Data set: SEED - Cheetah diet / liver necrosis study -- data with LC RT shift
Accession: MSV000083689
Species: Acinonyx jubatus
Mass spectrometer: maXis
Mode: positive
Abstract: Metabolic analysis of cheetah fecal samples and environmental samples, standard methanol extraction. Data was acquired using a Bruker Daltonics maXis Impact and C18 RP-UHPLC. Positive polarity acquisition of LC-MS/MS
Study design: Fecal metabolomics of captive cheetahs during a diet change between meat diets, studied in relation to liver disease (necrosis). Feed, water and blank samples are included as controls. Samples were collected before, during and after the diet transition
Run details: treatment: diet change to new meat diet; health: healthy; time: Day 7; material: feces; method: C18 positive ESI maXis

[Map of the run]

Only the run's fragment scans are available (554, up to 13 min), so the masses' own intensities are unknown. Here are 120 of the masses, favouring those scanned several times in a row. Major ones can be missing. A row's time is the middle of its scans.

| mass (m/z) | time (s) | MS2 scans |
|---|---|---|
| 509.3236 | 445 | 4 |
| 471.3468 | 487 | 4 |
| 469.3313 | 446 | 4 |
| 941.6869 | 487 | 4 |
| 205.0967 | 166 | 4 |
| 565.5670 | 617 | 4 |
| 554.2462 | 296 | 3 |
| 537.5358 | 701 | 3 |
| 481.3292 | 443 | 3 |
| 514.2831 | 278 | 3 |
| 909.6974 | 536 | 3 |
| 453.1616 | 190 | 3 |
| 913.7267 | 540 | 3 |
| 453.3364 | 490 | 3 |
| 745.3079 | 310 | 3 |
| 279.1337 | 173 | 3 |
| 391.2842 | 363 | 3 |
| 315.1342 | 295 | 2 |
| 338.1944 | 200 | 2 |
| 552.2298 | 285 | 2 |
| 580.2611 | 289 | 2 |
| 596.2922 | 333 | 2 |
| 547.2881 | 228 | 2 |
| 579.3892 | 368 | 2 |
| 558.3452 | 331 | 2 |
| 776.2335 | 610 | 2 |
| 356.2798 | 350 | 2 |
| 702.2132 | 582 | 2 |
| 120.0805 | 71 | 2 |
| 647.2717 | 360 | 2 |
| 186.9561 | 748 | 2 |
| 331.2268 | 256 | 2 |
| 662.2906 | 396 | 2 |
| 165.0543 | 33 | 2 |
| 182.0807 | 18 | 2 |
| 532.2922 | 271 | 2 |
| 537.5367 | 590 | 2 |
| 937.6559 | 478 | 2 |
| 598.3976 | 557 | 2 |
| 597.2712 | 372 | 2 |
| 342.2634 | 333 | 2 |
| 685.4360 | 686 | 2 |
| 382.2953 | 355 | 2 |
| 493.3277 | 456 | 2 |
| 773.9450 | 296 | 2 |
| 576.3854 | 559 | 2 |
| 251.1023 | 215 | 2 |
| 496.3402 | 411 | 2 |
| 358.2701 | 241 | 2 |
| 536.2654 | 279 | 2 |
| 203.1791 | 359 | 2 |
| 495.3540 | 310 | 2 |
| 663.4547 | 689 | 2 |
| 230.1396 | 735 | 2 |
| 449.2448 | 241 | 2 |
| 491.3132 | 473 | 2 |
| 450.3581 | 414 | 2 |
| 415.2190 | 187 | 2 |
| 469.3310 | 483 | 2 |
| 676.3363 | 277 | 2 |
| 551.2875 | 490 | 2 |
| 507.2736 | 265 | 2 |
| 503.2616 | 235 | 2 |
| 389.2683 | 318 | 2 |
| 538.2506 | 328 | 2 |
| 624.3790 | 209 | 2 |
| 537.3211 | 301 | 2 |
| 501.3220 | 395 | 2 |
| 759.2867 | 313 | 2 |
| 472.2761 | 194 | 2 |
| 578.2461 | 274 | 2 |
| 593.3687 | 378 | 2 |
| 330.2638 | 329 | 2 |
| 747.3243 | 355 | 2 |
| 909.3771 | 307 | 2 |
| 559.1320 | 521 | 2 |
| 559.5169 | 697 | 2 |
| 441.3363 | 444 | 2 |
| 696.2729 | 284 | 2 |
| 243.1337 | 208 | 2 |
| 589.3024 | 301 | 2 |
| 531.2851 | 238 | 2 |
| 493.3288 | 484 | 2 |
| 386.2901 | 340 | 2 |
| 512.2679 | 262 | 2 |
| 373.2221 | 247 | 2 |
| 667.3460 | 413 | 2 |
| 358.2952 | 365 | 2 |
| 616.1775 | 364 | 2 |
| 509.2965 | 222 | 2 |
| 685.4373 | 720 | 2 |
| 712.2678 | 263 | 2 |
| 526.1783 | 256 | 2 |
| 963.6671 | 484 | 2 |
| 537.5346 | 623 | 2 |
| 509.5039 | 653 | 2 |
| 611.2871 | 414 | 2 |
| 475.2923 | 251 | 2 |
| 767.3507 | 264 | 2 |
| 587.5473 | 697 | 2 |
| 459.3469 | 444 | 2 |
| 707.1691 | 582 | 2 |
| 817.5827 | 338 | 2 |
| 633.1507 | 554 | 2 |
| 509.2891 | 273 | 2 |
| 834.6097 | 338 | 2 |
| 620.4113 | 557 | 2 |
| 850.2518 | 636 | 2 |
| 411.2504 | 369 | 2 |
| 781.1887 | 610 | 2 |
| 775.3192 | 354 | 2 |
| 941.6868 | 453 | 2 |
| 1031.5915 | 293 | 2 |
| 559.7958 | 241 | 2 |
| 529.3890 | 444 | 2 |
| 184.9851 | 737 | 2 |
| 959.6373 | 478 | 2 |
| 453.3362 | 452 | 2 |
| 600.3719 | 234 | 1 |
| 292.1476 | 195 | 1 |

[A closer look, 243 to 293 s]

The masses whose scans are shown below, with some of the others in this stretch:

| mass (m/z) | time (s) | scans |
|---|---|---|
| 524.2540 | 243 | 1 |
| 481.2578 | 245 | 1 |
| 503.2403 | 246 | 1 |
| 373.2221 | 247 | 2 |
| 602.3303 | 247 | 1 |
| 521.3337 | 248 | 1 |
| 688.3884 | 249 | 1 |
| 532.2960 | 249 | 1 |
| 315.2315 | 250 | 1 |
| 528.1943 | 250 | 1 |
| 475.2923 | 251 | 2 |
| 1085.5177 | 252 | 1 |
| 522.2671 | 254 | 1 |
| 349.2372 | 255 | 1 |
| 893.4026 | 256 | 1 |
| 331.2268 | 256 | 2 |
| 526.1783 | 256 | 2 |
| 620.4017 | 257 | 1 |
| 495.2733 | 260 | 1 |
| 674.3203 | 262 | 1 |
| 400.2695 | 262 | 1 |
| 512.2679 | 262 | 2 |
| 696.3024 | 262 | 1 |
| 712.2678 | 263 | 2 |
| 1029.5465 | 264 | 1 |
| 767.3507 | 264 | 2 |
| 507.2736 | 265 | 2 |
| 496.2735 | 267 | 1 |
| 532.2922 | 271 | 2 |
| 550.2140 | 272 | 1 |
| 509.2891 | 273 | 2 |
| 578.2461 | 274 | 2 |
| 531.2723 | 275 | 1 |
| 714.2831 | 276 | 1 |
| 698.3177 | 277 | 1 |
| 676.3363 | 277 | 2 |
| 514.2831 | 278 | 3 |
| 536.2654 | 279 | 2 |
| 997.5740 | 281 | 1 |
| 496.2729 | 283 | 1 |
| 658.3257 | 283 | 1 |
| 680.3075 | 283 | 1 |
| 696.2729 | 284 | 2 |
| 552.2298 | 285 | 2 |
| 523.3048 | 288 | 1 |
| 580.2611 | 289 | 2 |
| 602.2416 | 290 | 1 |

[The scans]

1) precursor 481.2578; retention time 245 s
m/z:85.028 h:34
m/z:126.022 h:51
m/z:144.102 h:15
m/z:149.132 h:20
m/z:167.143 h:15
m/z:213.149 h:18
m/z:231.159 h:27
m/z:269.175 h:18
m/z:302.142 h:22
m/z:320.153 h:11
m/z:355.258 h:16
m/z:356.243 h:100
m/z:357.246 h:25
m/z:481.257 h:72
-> Likely formula C21H40N2O8S ([M+H]+, ion C21H41N2O8S+). Class: Fatty Acyls.
Candidates for C21H40N2O8S [M+H]+, with the chance of each: C[N+](C)(C)CC(CC(=O)[O-])OC(=O)CCCCCCCCCCC(=O)NCCS(=O)(=O)O (in silico): 22%; other: 78%
Annotated peaks: 481.257 precursor; 356.243 C19H34NO5+; 355.258 C19H35N2O4+; 320.153 C14H26NO5S+; 302.142 C14H24NO4S+; 269.175 C15H25O4+; 231.159 C12H23O4+; 213.149 C12H21O3+; 167.143 C11H19O+; 149.132 C11H17+; 144.102 C7H14NO2+; 126.022 C2H8NO3S+; 85.028 C4H5O2+

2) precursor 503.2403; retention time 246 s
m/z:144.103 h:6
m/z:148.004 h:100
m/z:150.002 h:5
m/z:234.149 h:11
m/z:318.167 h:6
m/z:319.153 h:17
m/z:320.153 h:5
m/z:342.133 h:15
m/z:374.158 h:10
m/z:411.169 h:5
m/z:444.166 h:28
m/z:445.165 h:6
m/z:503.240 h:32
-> Appears at about the same time as scan 1, and together they fit one molecule, C21H40N2O8S, as [M+H]+ there and [M+Na]+ here. That would make the ion C21H40N2NaO8S+.
Candidates for C21H40N2O8S [M+Na]+, with the chance of each: C[N+](C)(C)CC(CC(=O)[O-])OC(=O)CCCCCCCCCCC(=O)NCCS(=O)(=O)O (in silico): 22%; other: 78%
Annotated peaks: 503.240 precursor; 444.166 C18H31NNaO8S+ loss of C3H9N; 342.133 C14H25NNaO5S+; 320.153 C14H26NO5S+; 319.153 C18H23O5+; 234.149 C14H20NO2+; 150.002 C3H4NO6+; 148.004 C2H7NNaO3S+

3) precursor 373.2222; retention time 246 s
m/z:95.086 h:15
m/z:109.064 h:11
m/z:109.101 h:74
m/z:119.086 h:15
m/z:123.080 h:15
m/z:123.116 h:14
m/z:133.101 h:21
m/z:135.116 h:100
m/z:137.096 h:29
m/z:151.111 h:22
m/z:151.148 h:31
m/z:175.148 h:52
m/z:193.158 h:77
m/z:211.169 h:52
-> Likely formula C19H32O7 ([M+H]+, ion C19H33O7+). Class: Fatty Acyls.
Candidates for C19H32O7 [M+H]+, with the chance of each: CC1=CC(=O)CC(C)(C)C1CCC(C)OC1OC(CO)C(O)C(O)C1O: 12%; other: 88%
Annotated peaks: 211.169 C13H23O2+; 193.158 C13H21O+; 175.148 C13H19+; 151.148 C11H19+; 151.111 C10H15O+; 137.096 C9H13O+; 135.116 C10H15+; 133.101 C10H13+; 123.116 C9H15+; 123.080 C8H11O+; 119.086 C9H11+; 109.101 C8H13+; 109.064 C7H9O+; 95.086 C7H11+

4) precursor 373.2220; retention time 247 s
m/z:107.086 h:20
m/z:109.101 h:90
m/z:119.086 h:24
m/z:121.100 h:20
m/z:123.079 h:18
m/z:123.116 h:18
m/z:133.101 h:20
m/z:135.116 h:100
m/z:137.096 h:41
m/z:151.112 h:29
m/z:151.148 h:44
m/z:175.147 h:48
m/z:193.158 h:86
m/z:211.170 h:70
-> Likely formula C19H32O7 ([M+H]+, ion C19H33O7+). Class: Fatty Acyls.
Candidates for C19H32O7 [M+H]+, with the chance of each: CC1=CC(=O)CC(C)(C)C1CCC(C)OC1OC(CO)C(O)C(O)C1O: 12%; other: 88%
Annotated peaks: 193.158 C13H21O+; 151.148 C11H19+; 151.112 C10H15O+; 137.096 C9H13O+; 135.116 C10H15+; 133.101 C10H13+; 123.116 C9H15+; 121.100 C9H13+; 119.086 C9H11+; 109.101 C8H13+; 107.086 C8H11+

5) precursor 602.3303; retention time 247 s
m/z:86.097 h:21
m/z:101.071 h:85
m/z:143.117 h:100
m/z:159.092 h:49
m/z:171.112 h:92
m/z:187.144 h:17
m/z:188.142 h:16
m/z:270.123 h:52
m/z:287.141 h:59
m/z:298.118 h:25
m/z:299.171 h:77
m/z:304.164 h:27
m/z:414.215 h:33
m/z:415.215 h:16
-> Likely formula C29H43N7O7 ([M+H]+, ion C29H44N7O7+).
Candidates for C29H43N7O7 [M+H]+, with the chance of each: CC(C)CC(NC(=O)CN)C(=O)NC(CCC(N)=O)C(=O)NC(Cc1c[nH]c2ccccc12)C(=O)NC(C(=O)O)C(C)C (in silico): 7%; CCC(C)C(NC(=O)CN)C(=O)NC(CCC(N)=O)C(=O)NC(Cc1c[nH]c2ccccc12)C(=O)NC(C(=O)O)C(C)C (in silico): 5%; other: 88%
Annotated peaks: 415.215 C16H29N7O6+•; 414.215 C23H30N2O5+•; 299.171 C13H23N4O4+; 298.118 C16H16N3O3+; 287.141 C19H17N3+•; 270.123 C15H16N3O2+; 187.144 C9H19N2O2+; 171.112 C8H15N2O2+; 159.092 C10H11N2+; 143.117 C7H15N2O+; 101.071 C4H9N2O+; 86.097 C5H12N+

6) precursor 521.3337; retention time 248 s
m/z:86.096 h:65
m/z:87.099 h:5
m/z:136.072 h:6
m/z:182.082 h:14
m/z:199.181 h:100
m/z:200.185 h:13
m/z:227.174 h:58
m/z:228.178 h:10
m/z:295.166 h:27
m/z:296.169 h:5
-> Likely formula C27H44N4O6 ([M+H]+, ion C27H45N4O6+). Class: Polypeptides.
Annotated peaks: 227.174 C12H23N2O2+; 199.181 C11H23N2O+; 136.072 C3H10N3O3+; 86.096 C5H12N+

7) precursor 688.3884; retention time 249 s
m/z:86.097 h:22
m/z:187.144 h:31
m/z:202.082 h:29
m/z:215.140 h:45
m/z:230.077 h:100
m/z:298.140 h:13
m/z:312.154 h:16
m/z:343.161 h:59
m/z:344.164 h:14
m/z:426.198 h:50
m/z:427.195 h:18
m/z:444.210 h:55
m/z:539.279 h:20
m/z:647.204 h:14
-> Likely formula C30H53N7O11 ([M+H]+, ion C30H54N7O11+).
Annotated peaks: 539.279 C21H41N5O11+•; 427.195 C21H31O9+; 343.161 C14H23N4O6+; 312.154 C14H22N3O5+; 215.140 C13H17N3+•; 202.082 C7H12N3O4+; 187.144 C9H19N2O2+; 86.097 C5H12N+

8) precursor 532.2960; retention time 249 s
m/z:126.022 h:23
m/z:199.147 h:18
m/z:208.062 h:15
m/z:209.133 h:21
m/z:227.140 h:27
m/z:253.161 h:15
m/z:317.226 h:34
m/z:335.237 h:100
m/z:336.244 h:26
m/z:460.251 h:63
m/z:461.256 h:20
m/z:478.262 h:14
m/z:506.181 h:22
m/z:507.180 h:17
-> Likely formula C26H45NO8S ([M+H]+, ion C26H46NO8S+). Class: Steroids and steroid derivatives.
Candidates for C26H45NO8S [M+H]+, with the chance of each: CC(CCC(=O)NCCS(=O)(=O)O)C1CCC2(O)C3C(O)CC4CC(O)CC(O)C4(C)C3CCC12C: 4%; CC(CCC(=O)NCCS(=O)(=O)O)C1CCC2C3C(O)C(O)C4CC(O)CCC4(C)C3CC(O)C12C (in silico): 3%; CC(CCC(=O)NCCS(=O)(=O)O)C1CCC2C3C(O)CC4CC(O)CC(O)C4(C)C3CC(O)C12C (in silico): 3%; other: 90%
Annotated peaks: 478.262 C26H40NO5S+ loss of 3 H2O; 460.251 C26H38NO4S+; 336.244 C24H32O+•; 335.237 C24H31O+; 317.226 C24H29+; 253.161 C15H25OS+; 208.062 C7H14NO4S+; 199.147 C15H19+; 126.022 C2H8NO3S+

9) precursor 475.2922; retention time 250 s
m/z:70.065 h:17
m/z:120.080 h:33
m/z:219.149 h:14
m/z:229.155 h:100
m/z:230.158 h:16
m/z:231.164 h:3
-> Composition C25H39N4O5+; not identified further.
Annotated peaks: 229.155 C11H21N2O3+; 219.149 C13H19N2O+; 120.080 C8H10N+; 70.065 C4H8N+

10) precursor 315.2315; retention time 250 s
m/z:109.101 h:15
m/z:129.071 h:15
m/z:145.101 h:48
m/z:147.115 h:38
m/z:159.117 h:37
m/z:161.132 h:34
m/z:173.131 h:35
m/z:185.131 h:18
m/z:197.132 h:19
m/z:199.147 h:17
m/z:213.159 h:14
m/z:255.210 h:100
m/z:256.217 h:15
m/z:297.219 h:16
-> Composition C21H31O2+; not identified further.
Annotated peaks: 255.210 C19H27+ loss of C2H4O2; 199.147 C15H19+; 197.132 C15H17+; 173.131 C13H17+; 161.132 C12H17+; 159.117 C12H15+; 145.101 C11H13+; 109.101 C8H13+

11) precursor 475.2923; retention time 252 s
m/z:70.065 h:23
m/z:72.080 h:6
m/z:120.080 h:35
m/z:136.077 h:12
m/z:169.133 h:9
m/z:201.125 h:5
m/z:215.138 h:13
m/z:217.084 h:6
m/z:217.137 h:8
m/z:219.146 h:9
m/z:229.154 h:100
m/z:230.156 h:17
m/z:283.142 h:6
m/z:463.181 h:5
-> Likely formula C25H38N4O5 ([M+H]+, ion C25H39N4O5+).
Candidates for C25H38N4O5 [M+H]+, with the chance of each: CCC(C)C(NC(=O)C1CCCN1C(=O)C(Cc1ccccc1)NC(=O)C(N)C(C)C)C(=O)O (in silico): 7%; CCC(C)C(NC(=O)C1CCCN1C(=O)C(NC(=O)C(N)Cc1ccccc1)C(C)C)C(=O)O (in silico): 7%; other: 86%
Annotated peaks: 283.142 C17H19N2O2+; 229.154 C11H21N2O3+; 215.138 C10H19N2O3+; 169.133 C9H17N2O+; 120.080 C8H10N+; 72.080 C4H10N+; 70.065 C4H8N+

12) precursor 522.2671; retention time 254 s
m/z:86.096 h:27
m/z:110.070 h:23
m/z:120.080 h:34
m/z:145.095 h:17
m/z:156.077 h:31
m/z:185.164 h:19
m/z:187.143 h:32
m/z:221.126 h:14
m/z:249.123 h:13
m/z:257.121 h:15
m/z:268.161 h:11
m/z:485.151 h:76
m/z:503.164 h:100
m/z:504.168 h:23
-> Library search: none. No formula scored well. Low-mass fragments fit 120.080 C8H10N+, 86.096 C5H12N+.

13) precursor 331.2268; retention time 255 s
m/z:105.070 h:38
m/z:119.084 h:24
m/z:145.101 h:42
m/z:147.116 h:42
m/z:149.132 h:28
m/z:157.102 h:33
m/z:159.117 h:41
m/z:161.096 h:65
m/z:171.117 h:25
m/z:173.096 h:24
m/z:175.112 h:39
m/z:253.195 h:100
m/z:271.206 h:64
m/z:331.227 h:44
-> Composition C21H31O3+; not identified further.
Annotated peaks: 331.227 precursor; 271.206 C19H27O+ loss of C2H4O2; 253.195 C19H25+ loss of C2H6O3; 175.112 C12H15O+; 173.096 C12H13O+; 171.117 C13H15+; 161.096 C11H13O+; 159.117 C12H15+; 157.102 C12H13+; 149.132 C11H17+; 147.116 C11H15+; 145.101 C11H13+; 119.084 C9H11+; 105.070 C8H9+

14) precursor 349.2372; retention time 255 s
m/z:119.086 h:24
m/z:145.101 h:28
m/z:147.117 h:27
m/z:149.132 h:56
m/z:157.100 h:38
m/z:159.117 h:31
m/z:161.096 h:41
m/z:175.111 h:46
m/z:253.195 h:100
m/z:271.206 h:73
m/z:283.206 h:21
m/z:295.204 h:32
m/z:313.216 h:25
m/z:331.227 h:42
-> Composition C21H33O4+; not identified further. Class: Steroids and steroid derivatives.
Annotated peaks: 331.227 C21H31O3+ loss of H2O; 313.216 C21H29O2+ loss of 2 H2O; 295.204 C21H27O+ loss of 3 H2O; 283.206 C20H27O+; 271.206 C19H27O+ loss of C2H6O3; 253.195 C19H25+; 175.111 C12H15O+; 161.096 C11H13O+; 159.117 C12H15+; 157.100 C12H13+; 149.132 C11H17+; 147.117 C11H15+; 145.101 C11H13+; 119.086 C9H11+

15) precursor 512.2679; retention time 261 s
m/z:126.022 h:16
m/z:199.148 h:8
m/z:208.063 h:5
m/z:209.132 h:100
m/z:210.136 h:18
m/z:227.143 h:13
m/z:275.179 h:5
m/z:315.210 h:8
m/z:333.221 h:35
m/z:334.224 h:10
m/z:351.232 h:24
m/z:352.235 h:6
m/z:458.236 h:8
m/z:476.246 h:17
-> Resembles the [M+H]+ spectrum of a known compound (CC(CCC(=O)NCCS(=O)(=O)O)C1CCC2C3C(O)CC4CC(=O)CCC4(C)C3CC(O)C12C, m/z 514.2833); the precursor differs by -H2. 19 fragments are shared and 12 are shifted. So [M+H]+ of C26H41NO7S. The formula is firmer than the structure.
Annotated peaks: 476.246 C26H38NO5S+ loss of 2 H2O; 458.236 C26H36NO4S+ loss of 3 H2O; 351.232 C24H31O2+; 333.221 C24H29O+; 315.210 C24H27+; 275.179 C21H23+; 227.143 C16H19O+; 209.132 C16H17+; 208.063 C7H14NO4S+; 199.148 C15H19+; 126.022 C2H8NO3S+

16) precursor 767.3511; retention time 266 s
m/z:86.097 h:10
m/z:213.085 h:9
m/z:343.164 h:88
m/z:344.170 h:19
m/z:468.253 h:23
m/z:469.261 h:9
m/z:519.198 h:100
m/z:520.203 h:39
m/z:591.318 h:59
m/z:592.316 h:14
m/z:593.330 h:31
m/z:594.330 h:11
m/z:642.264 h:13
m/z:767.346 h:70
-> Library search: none. No formula scored well. Losses from the precursor: C6H8O6 to 591.318. Low-mass fragments fit 86.097 C5H12N+.

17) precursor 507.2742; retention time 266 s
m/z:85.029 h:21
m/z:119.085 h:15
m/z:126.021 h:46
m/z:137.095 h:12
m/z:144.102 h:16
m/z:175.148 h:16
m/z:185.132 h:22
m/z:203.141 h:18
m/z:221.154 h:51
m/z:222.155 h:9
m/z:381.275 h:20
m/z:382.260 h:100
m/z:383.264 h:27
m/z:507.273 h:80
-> Ion formula probably C23H43N2O8S+.
Annotated peaks: 507.273 precursor; 381.275 C21H37N2O4+; 221.154 C14H21O2+; 185.132 C14H17+; 175.148 C13H19+; 144.102 C7H14NO2+; 137.095 C9H13O+; 126.021 C2H8NO3S+; 119.085 C9H11+; 85.029 C4H5O2+

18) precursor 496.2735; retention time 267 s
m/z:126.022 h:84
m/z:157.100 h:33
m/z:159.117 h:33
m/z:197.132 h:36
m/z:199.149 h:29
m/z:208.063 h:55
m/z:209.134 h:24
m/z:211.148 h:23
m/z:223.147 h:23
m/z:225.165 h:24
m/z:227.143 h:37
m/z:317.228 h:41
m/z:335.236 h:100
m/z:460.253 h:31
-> Composition C26H42NO6S+; not identified further. Class: Steroids and steroid derivatives.
Annotated peaks: 335.236 C24H31O+; 317.228 C21H33S+; 227.143 C16H19O+; 223.147 C17H19+; 211.148 C16H19+; 208.063 C7H14NO4S+; 199.149 C15H19+; 197.132 C15H17+; 159.117 C12H15+; 157.100 C12H13+; 126.022 C2H8NO3S+

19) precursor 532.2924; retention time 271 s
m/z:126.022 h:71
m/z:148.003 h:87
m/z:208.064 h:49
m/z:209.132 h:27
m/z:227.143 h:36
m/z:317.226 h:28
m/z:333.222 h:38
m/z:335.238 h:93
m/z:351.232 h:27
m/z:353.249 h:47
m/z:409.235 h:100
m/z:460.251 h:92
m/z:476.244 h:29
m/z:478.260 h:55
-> Likely formula C26H45NO8S ([M+H]+, ion C26H46NO8S+). Class: Steroids and steroid derivatives.
Candidates for C26H45NO8S [M+H]+, with the chance of each: CC(CCC(=O)NCCS(=O)(=O)O)C1CCC2C3C(O)CC4C(O)C(O)CCC4(C)C3CC(O)C12C: 9%; CC(CCC(=O)NCCS(=O)(=O)O)C1CCC2(O)C3C(O)CC4CC(O)CC(O)C4(C)C3CCC12C: 6%; CC(CCC(=O)NCCS(=O)(=O)O)C1CCC2C3C(O)C(O)C4CC(O)CCC4(C)C3CC(O)C12C (in silico): 4%; other: 81%
Annotated peaks: 478.260 C26H40NO5S+ loss of 3 H2O; 460.251 C26H38NO4S+; 353.249 C21H37O2S+; 351.232 C24H31O2+; 335.238 C21H35OS+; 317.226 C24H29+; 227.143 C16H19O+; 209.132 C16H17+; 208.064 C7H14NO4S+; 126.022 C2H8NO3S+

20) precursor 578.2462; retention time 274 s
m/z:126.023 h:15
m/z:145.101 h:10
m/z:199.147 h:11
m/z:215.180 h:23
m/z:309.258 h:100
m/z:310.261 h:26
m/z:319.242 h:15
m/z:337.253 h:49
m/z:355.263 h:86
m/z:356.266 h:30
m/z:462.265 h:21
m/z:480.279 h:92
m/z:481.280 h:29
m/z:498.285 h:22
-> Likely formula C26H43NO9S2 ([M+H]+, ion C26H44NO9S2+). Class: Steroids and steroid derivatives.
Candidates for C26H43NO9S2 [M+H]+, with the chance of each: CC(CCC(=O)NCCS(=O)(=O)O)C1CCC2C3CCC4CC(OS(=O)(=O)O)CCC4(C)C3CC(=O)C12C (in silico): 15%; other: 85%
Annotated peaks: 355.263 C24H35O2+; 337.253 C24H33O+; 319.242 C24H31+; 309.258 C23H33+; 215.180 C16H23+; 199.147 C15H19+; 145.101 C11H13+; 126.023 C2H8NO3S+

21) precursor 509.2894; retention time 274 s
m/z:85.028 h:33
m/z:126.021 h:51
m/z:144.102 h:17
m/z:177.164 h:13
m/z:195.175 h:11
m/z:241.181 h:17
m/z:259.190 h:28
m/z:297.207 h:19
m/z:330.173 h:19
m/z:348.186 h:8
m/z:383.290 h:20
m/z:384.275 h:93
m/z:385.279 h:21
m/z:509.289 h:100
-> Likely formula C23H44N2O8S ([M+H]+, ion C23H45N2O8S+). Class: Fatty Acyls.
Candidates for C23H44N2O8S [M+H]+, with the chance of each: C[N+](C)(C)CC(CC(=O)[O-])OC(=O)CCCCCCCCCCCCC(=O)NCCS(=O)(=O)O (in silico): 22%; other: 78%
Annotated peaks: 509.289 precursor; 384.275 C21H38NO5+; 383.290 C21H39N2O4+; 330.173 C16H28NO4S+; 297.207 C20H27NO+•; 259.190 C14H27O4+; 177.164 C13H21+; 144.102 C7H14NO2+; 126.021 C2H8NO3S+; 85.028 C4H5O2+

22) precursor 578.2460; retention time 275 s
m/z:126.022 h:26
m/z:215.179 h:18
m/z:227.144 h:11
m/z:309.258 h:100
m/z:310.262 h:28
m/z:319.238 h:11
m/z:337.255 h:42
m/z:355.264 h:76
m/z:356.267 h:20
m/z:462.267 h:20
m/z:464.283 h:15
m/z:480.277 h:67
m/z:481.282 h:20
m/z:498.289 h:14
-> Likely formula C26H43NO9S2 ([M+H]+, ion C26H44NO9S2+).
Candidates for C26H43NO9S2 [M+H]+, with the chance of each: CC(CCC(=O)NCCS(=O)(=O)O)C1CCC2C3CCC4CC(OS(=O)(=O)O)CCC4(C)C3CC(=O)C12C (in silico): 15%; other: 85%
Annotated peaks: 498.289 C26H44NO6S+ loss of SO3; 480.277 C26H42NO5S+ loss of H2O4S; 464.283 C22H42NO9+; 462.267 C22H40NO9+; 355.264 C24H35O2+; 337.255 C21H37OS+; 309.258 C23H33+; 215.179 C16H23+; 126.022 C2H8NO3S+

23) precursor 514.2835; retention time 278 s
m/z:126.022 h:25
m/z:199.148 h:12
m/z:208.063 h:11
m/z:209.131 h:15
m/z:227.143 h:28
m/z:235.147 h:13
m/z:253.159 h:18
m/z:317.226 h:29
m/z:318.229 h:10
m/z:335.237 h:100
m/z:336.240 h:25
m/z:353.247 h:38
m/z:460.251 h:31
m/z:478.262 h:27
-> Likely 7-oxo-taurodeoxycholate, CC(CCC(=O)NCCS(=O)(=O)O)C1CCC2C3C(=O)CC4CC(O)CCC4(C)C3CC(O)C12C (C26H43NO7S, [M+H]+). Class: Steroids and steroid derivatives.
Candidates for C26H43NO7S [M+H]+, with the chance of each: 7-oxo-taurodeoxycholate, CC(CCC(=O)NCCS(=O)(=O)O)C1CCC2C3C(=O)CC4CC(O)CCC4(C)C3CC(O)C12C: 70%; other: 30%
Annotated peaks: 478.262 C26H40NO5S+ loss of 2 H2O; 460.251 C26H38NO4S+ loss of 3 H2O; 353.247 C24H33O2+; 335.237 C24H31O+; 317.226 C24H29+; 253.159 C18H21O+; 235.147 C18H19+; 227.143 C16H19O+; 209.131 C16H17+; 208.063 C7H14NO4S+ (*C(C)CCC(=O)NCCS(=O)(=O)O); 199.148 C15H19+; 126.022 C2H8NO3S+

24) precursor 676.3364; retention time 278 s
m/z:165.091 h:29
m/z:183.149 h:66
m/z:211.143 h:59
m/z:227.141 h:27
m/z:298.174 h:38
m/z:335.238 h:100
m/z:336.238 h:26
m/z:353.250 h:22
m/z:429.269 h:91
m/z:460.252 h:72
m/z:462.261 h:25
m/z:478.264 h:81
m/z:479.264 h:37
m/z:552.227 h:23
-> Ion formula probably C32H54NO12S+.
Annotated peaks: 479.264 C26H39O8+; 478.264 C22H40NO10+; 462.261 C29H36NO4+; 460.252 C22H38NO9+; 429.269 C19H41O10+; 353.250 C21H37O2S+; 336.238 C16H34NO6+; 298.174 C20H26S+•; 165.091 C10H13O2+

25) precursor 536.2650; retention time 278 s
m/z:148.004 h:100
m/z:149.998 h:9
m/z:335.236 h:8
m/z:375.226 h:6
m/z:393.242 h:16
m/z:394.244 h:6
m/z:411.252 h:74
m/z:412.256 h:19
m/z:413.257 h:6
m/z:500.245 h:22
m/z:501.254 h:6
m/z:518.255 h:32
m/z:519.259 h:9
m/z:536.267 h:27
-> Elutes with scan 23, and together they fit one molecule, C26H43NO7S, as [M+H]+ there and [M+Na]+ here. Without that clue: Level 3: C26H43NO7S | [M+Na]+ | CC(CCC(=O)NCCS(=O)(=O)O)C1CCC2C3C(O)CC4CC(=O)CCC4(C)C3CC(O)C12C or isomer.
Annotated peaks: 536.267 precursor; 518.255 C26H41NNaO6S+ loss of H2O; 411.252 C21H40NaO4S+; 393.242 C21H38NaO3S+; 335.236 C24H31O+; 149.998 C5H5NNaOS+; 148.004 C2H7NNaO3S+

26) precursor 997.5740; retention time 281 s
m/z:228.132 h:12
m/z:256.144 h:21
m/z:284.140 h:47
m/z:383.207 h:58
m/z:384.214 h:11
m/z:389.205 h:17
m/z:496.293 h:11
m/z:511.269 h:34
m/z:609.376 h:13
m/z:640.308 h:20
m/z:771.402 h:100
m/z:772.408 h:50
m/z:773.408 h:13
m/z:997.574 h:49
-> Ion formula probably C49H77N10O12+.
Annotated peaks: 997.574 precursor; 383.207 C21H27N4O3+; 284.140 C18H20O3+•; 256.144 C15H18N3O+; 228.132 C8H16N6O2+•

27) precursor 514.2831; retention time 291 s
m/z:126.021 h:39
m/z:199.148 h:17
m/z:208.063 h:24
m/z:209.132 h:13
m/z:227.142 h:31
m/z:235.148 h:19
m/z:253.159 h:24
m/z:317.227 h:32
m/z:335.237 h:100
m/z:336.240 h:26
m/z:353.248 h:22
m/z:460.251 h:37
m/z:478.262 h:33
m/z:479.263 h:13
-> Tentatively 7-oxo-taurodeoxycholate, CC(CCC(=O)NCCS(=O)(=O)O)C1CCC2C3C(=O)CC4CC(O)CCC4(C)C3CC(O)C12C (C26H43NO7S, [M+H]+). Class: Steroids and steroid derivatives.
Candidates for C26H43NO7S [M+H]+, with the chance of each: 7-oxo-taurodeoxycholate, CC(CCC(=O)NCCS(=O)(=O)O)C1CCC2C3C(=O)CC4CC(O)CCC4(C)C3CC(O)C12C: 53%; other: 47%
Annotated peaks: 478.262 C26H40NO5S+ loss of 2 H2O; 460.251 C26H38NO4S+ loss of 3 H2O; 353.248 C24H33O2+; 335.237 C24H31O+; 317.227 C24H29+; 253.159 C18H21O+; 235.148 C18H19+; 227.142 C16H19O+; 209.132 C16H17+; 208.063 C7H14NO4S+; 199.148 C15H19+; 126.021 C2H8NO3S+

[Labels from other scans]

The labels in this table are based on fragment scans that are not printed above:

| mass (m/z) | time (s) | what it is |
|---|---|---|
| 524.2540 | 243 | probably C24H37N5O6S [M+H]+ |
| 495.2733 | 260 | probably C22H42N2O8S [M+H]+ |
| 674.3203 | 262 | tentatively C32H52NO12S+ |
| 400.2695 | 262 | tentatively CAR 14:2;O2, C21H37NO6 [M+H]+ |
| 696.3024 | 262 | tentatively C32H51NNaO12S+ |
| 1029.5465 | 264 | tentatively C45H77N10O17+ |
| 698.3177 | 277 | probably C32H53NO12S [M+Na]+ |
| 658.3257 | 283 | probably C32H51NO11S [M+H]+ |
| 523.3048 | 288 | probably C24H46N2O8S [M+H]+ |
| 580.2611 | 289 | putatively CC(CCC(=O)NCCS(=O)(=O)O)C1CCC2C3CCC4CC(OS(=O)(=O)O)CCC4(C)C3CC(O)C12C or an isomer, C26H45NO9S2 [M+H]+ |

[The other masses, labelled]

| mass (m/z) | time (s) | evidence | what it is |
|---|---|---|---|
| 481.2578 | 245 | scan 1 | probably C21H40N2O8S [M+H]+ |
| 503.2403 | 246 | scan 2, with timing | probably [M+Na]+ of the molecule that gives 481.2578 (C21H40N2O8S) |
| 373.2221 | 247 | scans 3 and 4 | probably C19H32O7 [M+H]+ |
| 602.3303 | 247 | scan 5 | probably C29H43N7O7 [M+H]+ |
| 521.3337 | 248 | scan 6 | probably C27H44N4O6 [M+H]+ |
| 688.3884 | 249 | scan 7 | probably C30H53N7O11 [M+H]+ |
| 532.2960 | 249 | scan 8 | probably C26H45NO8S [M+H]+ |
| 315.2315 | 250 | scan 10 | C21H31O2+ |
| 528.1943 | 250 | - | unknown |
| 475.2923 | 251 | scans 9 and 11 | probably C25H38N4O5 [M+H]+ |
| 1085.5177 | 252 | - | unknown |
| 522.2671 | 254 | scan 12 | unknown |
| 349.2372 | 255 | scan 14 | C21H33O4+ |
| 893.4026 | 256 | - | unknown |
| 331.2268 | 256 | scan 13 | C21H31O3+ |
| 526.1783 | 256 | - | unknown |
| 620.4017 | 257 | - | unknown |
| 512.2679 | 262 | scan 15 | probably C26H41NO7S [M+H]+ |
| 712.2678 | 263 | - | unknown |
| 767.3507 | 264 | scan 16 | unknown |
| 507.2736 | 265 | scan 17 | tentatively C23H43N2O8S+ |
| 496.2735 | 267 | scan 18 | C26H42NO6S+ |
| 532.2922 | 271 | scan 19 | probably C26H45NO8S [M+H]+ |
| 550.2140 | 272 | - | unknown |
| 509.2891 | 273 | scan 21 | probably C23H44N2O8S [M+H]+ |
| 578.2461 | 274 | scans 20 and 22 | probably C26H43NO9S2 [M+H]+ |
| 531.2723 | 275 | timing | probably [M+Na]+ of the molecule that gives 509.2891 (C23H44N2O8S) |
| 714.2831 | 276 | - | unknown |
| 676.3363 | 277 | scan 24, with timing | probably [M+H]+ of the molecule that gives 698.3177 (C32H53NO12S) |
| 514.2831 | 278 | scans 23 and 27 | likely 7-oxo-taurodeoxycholate, C26H43NO7S [M+H]+ |
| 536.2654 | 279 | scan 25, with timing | tentatively CC(CCC(=O)NCCS(=O)(=O)O)C1CCC2C3C(O)CC4CC(=O)CCC4(C)C3CC(O)C12C or an isomer, C26H43NO7S [M+Na]+, though it may just be [M+Na]+ of the molecule that gives 514.2831 (likely 7-oxo-taurodeoxycholate) |
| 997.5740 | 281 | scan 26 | tentatively C49H77N10O12+ |
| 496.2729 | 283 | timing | probably [M+H-H2O]+ of the molecule that gives 514.2831 (likely 7-oxo-taurodeoxycholate) |
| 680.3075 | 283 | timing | probably [M+Na]+ of the molecule that gives 658.3257 (C32H51NO11S) |
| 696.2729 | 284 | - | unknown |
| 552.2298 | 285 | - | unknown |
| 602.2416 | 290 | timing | probably [M+Na]+ of the molecule that gives 580.2611 (C26H45NO9S2) |

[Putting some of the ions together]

- At 245 s, 2 masses probably come from one molecule, C21H40N2O8S: 481.2578 [M+H]+ and 503.2403 [M+Na]+.
- At 273 s, 2 masses probably come from one molecule, C23H44N2O8S: 509.2891 [M+H]+ and 531.2723 [M+Na]+.
- At 277 s, 2 masses probably come from one molecule, C32H53NO12S: 698.3177 [M+Na]+ and 676.3363 [M+H]+.
- At 278 s, 2 masses probably come from one molecule, likely 7-oxo-taurodeoxycholate (C26H43NO7S): 514.2831 [M+H]+ and 496.2729 [M+H-H2O]+.
- At 283 s, 2 masses probably come from one molecule, C32H51NO11S: 658.3257 [M+H]+ and 680.3075 [M+Na]+.
- At 289 s, 2 masses probably come from one molecule, putatively CC(CCC(=O)NCCS(=O)(=O)O)C1CCC2C3CCC4CC(OS(=O)(=O)O)CCC4(C)C3CC(O)C12C or an isomer (C26H45NO9S2): 580.2611 [M+H]+ and 602.2416 [M+Na]+.